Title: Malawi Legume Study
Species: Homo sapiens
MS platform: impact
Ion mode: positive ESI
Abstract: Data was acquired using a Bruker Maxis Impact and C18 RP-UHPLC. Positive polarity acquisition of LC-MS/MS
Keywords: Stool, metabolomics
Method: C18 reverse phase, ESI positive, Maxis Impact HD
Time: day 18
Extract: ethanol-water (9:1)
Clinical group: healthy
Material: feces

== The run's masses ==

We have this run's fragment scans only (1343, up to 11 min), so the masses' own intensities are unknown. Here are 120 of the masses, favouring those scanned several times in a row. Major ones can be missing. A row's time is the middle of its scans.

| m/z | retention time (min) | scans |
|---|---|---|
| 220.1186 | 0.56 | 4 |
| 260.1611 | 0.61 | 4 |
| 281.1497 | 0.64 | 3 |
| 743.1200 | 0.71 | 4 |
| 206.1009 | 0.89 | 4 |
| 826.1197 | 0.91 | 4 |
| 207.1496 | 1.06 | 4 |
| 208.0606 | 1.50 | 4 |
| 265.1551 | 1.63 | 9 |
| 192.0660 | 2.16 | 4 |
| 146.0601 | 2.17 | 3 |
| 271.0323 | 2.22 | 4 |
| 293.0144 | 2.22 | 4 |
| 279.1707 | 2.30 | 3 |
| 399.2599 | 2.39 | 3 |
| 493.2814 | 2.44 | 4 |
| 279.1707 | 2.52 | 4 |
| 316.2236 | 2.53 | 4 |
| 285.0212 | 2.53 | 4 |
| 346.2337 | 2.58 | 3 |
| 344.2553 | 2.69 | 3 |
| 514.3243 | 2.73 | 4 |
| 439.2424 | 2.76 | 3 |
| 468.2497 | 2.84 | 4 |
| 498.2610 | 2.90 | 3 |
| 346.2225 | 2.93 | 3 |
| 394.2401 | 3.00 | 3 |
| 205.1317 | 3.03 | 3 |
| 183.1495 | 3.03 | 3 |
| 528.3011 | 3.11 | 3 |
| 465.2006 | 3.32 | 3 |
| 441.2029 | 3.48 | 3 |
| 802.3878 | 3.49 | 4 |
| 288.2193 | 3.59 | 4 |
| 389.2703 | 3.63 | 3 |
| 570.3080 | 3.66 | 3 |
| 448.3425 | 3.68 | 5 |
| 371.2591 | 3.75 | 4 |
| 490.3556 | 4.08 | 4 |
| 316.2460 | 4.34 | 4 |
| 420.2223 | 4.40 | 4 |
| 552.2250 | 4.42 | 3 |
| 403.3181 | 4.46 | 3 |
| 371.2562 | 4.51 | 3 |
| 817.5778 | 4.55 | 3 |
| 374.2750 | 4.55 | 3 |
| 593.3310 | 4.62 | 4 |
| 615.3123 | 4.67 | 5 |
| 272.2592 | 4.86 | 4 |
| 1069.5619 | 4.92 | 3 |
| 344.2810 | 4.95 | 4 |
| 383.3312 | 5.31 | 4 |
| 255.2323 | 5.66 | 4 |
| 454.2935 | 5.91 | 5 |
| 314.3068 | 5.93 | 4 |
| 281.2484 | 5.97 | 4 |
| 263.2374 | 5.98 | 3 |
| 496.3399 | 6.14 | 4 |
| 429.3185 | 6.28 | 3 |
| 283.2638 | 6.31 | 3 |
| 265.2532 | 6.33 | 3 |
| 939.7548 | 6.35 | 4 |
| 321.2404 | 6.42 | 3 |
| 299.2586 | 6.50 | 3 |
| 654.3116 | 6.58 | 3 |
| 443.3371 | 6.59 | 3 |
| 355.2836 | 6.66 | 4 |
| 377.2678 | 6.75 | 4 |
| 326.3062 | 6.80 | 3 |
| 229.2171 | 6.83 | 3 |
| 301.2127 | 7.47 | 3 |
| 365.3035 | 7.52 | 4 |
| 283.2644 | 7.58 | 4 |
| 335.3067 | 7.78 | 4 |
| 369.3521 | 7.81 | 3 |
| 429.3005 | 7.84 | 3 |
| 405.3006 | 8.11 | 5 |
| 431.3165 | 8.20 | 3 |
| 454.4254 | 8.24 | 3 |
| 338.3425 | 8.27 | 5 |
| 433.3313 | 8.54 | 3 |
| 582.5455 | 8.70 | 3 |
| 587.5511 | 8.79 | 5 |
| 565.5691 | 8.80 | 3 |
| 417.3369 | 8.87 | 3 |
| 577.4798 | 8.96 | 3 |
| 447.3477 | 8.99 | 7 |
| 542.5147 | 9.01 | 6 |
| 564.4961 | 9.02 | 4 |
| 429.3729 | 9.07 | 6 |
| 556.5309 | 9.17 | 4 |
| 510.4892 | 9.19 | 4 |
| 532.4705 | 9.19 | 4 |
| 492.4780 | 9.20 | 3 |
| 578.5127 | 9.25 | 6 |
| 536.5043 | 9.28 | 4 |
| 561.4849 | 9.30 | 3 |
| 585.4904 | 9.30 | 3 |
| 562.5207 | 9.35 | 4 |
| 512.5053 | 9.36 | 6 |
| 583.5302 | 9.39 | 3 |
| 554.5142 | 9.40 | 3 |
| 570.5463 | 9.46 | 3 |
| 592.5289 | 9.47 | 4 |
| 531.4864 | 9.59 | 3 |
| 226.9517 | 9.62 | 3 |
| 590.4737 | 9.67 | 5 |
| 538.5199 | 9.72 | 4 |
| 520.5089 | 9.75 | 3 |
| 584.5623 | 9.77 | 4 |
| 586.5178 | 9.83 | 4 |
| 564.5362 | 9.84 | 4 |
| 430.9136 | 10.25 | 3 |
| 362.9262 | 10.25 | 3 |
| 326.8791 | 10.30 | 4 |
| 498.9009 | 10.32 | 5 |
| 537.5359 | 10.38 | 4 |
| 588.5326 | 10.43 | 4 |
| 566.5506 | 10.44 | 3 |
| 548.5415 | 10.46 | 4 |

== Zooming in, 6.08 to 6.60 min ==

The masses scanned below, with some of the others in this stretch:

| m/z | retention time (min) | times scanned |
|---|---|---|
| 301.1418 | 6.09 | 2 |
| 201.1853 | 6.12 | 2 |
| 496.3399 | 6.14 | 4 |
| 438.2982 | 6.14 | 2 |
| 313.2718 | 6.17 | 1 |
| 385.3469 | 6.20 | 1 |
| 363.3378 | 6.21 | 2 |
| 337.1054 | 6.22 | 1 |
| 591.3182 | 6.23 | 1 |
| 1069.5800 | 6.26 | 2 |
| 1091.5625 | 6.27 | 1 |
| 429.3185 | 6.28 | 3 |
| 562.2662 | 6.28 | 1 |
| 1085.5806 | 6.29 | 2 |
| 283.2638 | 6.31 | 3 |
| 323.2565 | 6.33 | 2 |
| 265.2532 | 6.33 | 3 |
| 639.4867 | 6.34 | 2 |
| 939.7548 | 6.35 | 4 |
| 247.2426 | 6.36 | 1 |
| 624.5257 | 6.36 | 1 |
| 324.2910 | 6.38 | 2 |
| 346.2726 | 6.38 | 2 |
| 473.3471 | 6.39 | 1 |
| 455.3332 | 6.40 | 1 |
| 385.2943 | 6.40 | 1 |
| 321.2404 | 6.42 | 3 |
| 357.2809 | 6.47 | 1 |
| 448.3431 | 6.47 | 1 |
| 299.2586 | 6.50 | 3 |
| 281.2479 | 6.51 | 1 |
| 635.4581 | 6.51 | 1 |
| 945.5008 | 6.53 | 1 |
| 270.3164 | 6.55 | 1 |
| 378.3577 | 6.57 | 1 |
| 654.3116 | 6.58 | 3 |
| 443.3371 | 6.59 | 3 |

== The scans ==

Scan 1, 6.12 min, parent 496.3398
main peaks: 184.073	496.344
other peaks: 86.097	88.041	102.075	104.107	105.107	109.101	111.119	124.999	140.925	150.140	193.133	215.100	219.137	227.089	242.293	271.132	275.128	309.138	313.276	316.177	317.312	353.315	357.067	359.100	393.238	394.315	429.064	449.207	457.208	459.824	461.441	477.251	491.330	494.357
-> LPC 16:0, C24H50NO7P, [M+H]+; lysophosphatidylcholine by its class-specific fragments. Branching and the place of the chain on the backbone are not determined.
Peaks:
- 86.097 = C5H12N+
- 104.107 = C5H14NO+
- 109.101 = C8H13+
- 124.999 = C2H6O4P+
- 184.073 = C5H15NO4P+
- 219.137 = C14H19O2+
- 313.276 = C22H35N+•
- 393.238 = C19H38O6P+ loss of C5H13NO
- 496.344 = precursor

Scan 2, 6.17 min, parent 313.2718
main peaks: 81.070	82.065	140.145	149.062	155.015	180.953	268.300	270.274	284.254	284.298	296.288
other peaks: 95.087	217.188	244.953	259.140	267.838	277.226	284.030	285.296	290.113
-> Ion formula probably C19H37O3+. A better scan would help confirm this. Some main peaks are unassigned, so the spectrum may be mixed.

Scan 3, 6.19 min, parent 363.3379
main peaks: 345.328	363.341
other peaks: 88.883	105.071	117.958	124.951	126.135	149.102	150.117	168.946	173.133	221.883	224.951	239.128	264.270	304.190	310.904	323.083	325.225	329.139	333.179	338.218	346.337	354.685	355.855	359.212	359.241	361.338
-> Losses from the precursor: H2O to 345.328. Fragments with one fitting formula: 105.071 C8H9+.

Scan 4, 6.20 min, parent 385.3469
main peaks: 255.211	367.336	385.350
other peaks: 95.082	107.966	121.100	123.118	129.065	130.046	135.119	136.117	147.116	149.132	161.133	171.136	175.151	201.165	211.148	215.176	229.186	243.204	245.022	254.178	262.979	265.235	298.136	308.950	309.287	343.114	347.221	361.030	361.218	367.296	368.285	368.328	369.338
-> Composition C27H45O+; not identified further. Class: Steroids and steroid derivatives.
Peaks:
- 149.132 = C11H17+
- 161.133 = C12H17+
- 201.165 = C15H21+ loss of C12H24O
- 211.148 = C16H19+
- 255.211 = C19H27+ loss of C8H18O
- 367.336 = C27H43+ loss of H2O
- 385.350 = precursor

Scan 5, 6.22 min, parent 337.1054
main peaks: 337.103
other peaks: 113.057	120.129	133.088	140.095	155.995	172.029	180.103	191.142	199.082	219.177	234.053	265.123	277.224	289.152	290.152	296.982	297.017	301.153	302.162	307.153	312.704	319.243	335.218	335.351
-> Composition C18H18NaO5+; not identified further. Another ion of the same compound would help confirm this.

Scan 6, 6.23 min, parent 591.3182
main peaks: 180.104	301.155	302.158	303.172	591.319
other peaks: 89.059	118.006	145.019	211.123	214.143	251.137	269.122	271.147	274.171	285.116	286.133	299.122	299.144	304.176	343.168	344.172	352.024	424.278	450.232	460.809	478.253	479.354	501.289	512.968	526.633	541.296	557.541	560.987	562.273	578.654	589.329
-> Ion formula probably C33H43N4O6+.
Peaks:
- 211.123 = C14H15N2+
- 251.137 = C13H19N2O3+
- 271.147 = C21H19+
- 274.171 = C21H22+•
- 286.133 = C19H16N3+
- 299.144 = C22H19O+
- 301.155 = C17H21N2O3+
- 343.168 = C24H23O2+
- 501.289 = C30H37N4O3+ loss of C3H6O3
- 591.319 = precursor

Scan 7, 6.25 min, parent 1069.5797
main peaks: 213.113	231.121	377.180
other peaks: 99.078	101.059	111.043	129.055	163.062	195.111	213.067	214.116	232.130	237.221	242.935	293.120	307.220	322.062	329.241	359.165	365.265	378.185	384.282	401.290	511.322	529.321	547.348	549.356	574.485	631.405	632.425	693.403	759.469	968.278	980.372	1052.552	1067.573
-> C51H89O23+; most likely C51H88O23 as [M+H]+. No structure assigned. Class: Organooxygen compounds.
Peaks:
- 101.059 = C5H9O2+
- 129.055 = C6H9O3+
- 213.113 = C11H17O4+
- 231.121 = C11H19O5+
- 237.221 = C16H29O+
- 377.180 = C17H29O9+
- 401.290 = C22H41O6+
- 511.322 = C35H43O3+
- 632.425 = C37H60O8+•
- 693.403 = C34H61O14+

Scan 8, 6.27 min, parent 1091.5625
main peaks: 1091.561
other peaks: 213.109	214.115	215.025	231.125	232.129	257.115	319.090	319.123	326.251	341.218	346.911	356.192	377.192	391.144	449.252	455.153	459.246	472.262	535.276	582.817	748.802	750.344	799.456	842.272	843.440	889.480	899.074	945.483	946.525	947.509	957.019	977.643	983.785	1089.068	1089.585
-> Appears at about the same time as scan 7, and the two masses fit one molecule, C51H88O23, as [M+H]+ there and [M+Na]+ here. The ion is then C51H88NaO23+.

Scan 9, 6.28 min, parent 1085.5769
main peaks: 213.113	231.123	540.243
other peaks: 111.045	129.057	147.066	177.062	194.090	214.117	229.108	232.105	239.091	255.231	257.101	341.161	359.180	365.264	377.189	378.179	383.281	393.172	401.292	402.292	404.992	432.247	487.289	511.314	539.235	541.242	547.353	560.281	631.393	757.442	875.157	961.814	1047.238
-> Ion formula probably C51H89O24+.
Structure candidates for C51H88O24 [M+H]+, most likely first:
- CCCCCC1CCCCCCCCCC(=O)OC2C(O)C(OC(C)C2OC2OC(C)C(OC3OC(C)C(O)C(O)C3O)C(OC3OC(CO)C(O)C(O)C3O)C2OC(=O)C(C)CC)OC2C(O1)OC(C)C(O)C2O (0.22)
- other (0.78)
Peaks:
- 213.113 = C11H17O4+
- 231.123 = C11H19O5+
- 239.091 = C12H15O5+
- 255.231 = C16H31O2+
- 257.101 = C12H17O6+
- 341.161 = C17H25O7+
- 359.180 = C28H23+
- 377.189 = C28H25O+
- 383.281 = C22H39O5+
- 401.292 = C22H41O6+
- 404.992 = C13H9O15+
- 432.247 = C32H32O+•
- 487.289 = C25H43O9+
- 511.314 = C24H47O11+
- 631.393 = C29H59O14+

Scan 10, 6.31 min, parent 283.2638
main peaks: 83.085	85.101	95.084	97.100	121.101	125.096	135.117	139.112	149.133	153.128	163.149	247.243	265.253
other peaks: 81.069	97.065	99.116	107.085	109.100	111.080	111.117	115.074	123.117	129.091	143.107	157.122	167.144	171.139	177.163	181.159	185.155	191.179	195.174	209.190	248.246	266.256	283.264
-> Composition C18H35O2+; not identified further.
Peaks:
- 81.069 = C6H9+
- 83.085 = C6H11+
- 85.101 = C6H13+ loss of C12H22O2
- 97.065 = C6H9O+ loss of C12H26O
- 97.100 = C7H13+ loss of C11H22O2
- 99.116 = C7H15+ loss of C11H20O2
- 107.085 = C8H11+
- 109.100 = C8H13+ loss of C10H22O2
- 111.080 = C7H11O+ loss of C11H24O
- 111.117 = C8H15+ loss of C10H20O2
- 115.074 = C6H11O2+ loss of C12H24
- 121.101 = C9H13+
- 123.117 = C9H15+ loss of C9H20O2
- 125.096 = C8H13O+ loss of C10H22O
- 129.091 = C7H13O2+ loss of C11H22
- 135.117 = C10H15+
- 139.112 = C9H15O+ loss of C9H20O
- 143.107 = C8H15O2+ loss of C10H20
- 149.133 = C11H17+
- 157.122 = C9H17O2+ loss of C9H18
- 181.159 = C12H21O+ loss of C6H14O
- 195.174 = C13H23O+ loss of C5H12O
- 209.190 = C14H25O+ loss of C4H10O
- 247.243 = C18H31+ loss of 2 H2O
- 265.253 = C18H33O+ loss of H2O
- 283.264 = precursor

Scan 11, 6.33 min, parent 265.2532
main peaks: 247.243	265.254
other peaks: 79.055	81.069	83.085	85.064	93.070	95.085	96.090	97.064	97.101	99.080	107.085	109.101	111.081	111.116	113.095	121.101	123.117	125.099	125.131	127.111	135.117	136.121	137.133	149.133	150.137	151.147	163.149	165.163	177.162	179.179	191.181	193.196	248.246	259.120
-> Composition C18H33O+; not identified further.
Peaks:
- 79.055 = C6H7+ loss of C12H26O
- 81.069 = C6H9+ loss of C12H24O
- 83.085 = C6H11+ loss of C12H22O
- 85.064 = C5H9O+ loss of C13H24
- 93.070 = C7H9+ loss of C11H24O
- 95.085 = C7H11+ loss of C11H22O
- 97.064 = C6H9O+ loss of C12H24
- 97.101 = C7H13+ loss of C11H20O
- 99.080 = C6H11O+ loss of C12H22
- 107.085 = C8H11+ loss of C10H22O
- 109.101 = C8H13+ loss of C10H20O
- 111.081 = C7H11O+ loss of C11H22
- 111.116 = C8H15+ loss of C10H18O
- 121.101 = C9H13+ loss of C9H20O
- 123.117 = C9H15+ loss of C9H18O
- 127.111 = C8H15O+ loss of C10H18
- 135.117 = C10H15+ loss of C8H18O
- 137.133 = C10H17+ loss of C8H16O
- 149.133 = C11H17+ loss of C7H16O
- 151.147 = C11H19+ loss of C7H14O
- 163.149 = C12H19+ loss of C6H14O
- 165.163 = C12H21+ loss of C6H12O
- 179.179 = C13H23+ loss of C5H10O
- 193.196 = C14H25+ loss of C4H8O
- 247.243 = C18H31+ loss of H2O
- 265.254 = precursor

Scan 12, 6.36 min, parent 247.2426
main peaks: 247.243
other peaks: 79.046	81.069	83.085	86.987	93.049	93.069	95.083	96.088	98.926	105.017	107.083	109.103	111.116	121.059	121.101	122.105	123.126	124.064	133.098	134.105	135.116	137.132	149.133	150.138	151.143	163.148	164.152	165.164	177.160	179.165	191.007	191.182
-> Composition C18H31+; not identified further.
Peaks:
- 81.069 = C6H9+ loss of C12H22
- 83.085 = C6H11+ loss of C12H20
- 93.069 = C7H9+ loss of C11H22
- 111.116 = C8H15+ loss of C10H16
- 121.101 = C9H13+ loss of C9H18
- 135.116 = C10H15+ loss of C8H16
- 137.132 = C10H17+ loss of C8H14
- 149.133 = C11H17+ loss of C7H14
- 163.148 = C12H19+ loss of C6H12
- 165.164 = C12H21+ loss of C6H10
- 247.243 = precursor

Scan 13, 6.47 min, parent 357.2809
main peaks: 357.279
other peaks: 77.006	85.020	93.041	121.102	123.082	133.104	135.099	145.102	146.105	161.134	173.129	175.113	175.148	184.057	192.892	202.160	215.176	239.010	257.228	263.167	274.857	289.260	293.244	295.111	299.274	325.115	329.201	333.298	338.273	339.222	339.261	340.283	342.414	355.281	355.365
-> Ion formula probably C24H37O2+. A better scan would help confirm this.

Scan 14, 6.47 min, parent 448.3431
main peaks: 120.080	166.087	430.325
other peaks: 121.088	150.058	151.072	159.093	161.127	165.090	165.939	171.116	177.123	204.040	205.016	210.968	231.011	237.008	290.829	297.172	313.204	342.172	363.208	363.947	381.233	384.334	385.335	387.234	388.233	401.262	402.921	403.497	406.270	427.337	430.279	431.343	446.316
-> Composition C27H46NO4+; not identified further.

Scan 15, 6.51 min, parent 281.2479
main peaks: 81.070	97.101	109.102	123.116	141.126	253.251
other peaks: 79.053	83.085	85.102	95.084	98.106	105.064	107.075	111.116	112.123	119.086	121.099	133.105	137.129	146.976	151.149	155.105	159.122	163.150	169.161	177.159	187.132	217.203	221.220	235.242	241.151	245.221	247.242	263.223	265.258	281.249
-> Composition C18H33O2+; not identified further.
Peaks:
- 79.053 = C6H7+
- 81.070 = C6H9+
- 83.085 = C6H11+ loss of C12H22O2
- 85.102 = C6H13+ loss of C12H20O2
- 97.101 = C7H13+ loss of C11H20O2
- 109.102 = C8H13+ loss of C10H20O2
- 111.116 = C8H15+ loss of C10H18O2
- 119.086 = C9H11+
- 123.116 = C9H15+ loss of C9H18O2
- 141.126 = C9H17O+ loss of C9H16O
- 151.149 = C11H19+ loss of C7H14O2
- 235.242 = C17H31+ loss of CH2O2
- 253.251 = C17H33O+ loss of CO
- 281.249 = precursor

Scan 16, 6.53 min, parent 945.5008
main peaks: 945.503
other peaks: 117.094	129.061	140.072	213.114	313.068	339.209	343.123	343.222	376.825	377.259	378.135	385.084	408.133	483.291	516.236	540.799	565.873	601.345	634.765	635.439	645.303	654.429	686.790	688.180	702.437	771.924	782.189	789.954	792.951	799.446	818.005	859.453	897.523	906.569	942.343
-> Ion formula probably C45H78NaO19+. Another ion of the same compound would help confirm this.

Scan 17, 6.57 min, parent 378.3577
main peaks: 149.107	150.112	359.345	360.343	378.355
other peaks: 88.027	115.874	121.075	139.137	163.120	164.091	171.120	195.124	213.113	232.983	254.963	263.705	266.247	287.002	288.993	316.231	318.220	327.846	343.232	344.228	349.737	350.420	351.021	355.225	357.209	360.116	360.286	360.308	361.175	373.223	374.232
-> Fragments with one fitting formula: 149.107 C9H13N2+, 121.075 C7H9N2+.

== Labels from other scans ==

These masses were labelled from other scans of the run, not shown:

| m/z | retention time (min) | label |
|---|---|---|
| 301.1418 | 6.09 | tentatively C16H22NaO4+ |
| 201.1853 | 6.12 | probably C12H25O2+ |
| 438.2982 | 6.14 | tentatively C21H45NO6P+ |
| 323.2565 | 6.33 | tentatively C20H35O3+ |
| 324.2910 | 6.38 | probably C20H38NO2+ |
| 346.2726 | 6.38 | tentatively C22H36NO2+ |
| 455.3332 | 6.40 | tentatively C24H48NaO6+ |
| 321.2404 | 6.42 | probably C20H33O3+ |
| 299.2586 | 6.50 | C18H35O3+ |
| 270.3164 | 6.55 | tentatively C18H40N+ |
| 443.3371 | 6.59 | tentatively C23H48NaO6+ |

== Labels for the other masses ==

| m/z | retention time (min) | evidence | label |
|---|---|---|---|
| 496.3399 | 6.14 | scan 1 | LPC 16:0, C24H50NO7P [M+H]+ |
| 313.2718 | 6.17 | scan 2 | tentatively C19H37O3+ (the spectrum may be mixed) |
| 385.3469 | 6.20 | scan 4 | C27H45O+ |
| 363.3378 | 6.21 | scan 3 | unlabelled |
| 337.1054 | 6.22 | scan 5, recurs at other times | probably C18H18NaO5+ (perhaps background, or a peak's tail) |
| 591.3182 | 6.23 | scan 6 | tentatively C33H43N4O6+ |
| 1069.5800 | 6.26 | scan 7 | probably C51H88O23 [M+H]+ |
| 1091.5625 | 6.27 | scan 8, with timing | probably [M+Na]+ of the molecule that gives 1069.5800 (C51H88O23) |
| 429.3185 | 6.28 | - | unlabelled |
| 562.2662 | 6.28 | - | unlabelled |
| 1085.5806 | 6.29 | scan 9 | tentatively C51H89O24+ |
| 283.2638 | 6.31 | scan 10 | C18H35O2+ |
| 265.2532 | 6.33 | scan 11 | C18H33O+ |
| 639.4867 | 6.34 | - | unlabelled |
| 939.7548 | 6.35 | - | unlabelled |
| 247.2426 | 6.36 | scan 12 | C18H31+ |
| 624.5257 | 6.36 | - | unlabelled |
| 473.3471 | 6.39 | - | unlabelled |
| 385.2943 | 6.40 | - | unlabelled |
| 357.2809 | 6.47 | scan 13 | tentatively C24H37O2+ |
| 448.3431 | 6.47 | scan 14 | probably C27H46NO4+ |
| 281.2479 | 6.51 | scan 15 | C18H33O2+ |
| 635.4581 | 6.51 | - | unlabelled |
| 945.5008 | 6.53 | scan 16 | tentatively C45H78NaO19+ |
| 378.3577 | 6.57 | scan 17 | unlabelled |
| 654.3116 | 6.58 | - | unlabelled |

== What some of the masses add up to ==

- At 6.26 min, 2 masses probably come from one molecule, C51H88O23: 1069.5800 [M+H]+ and 1091.5625 [M+Na]+.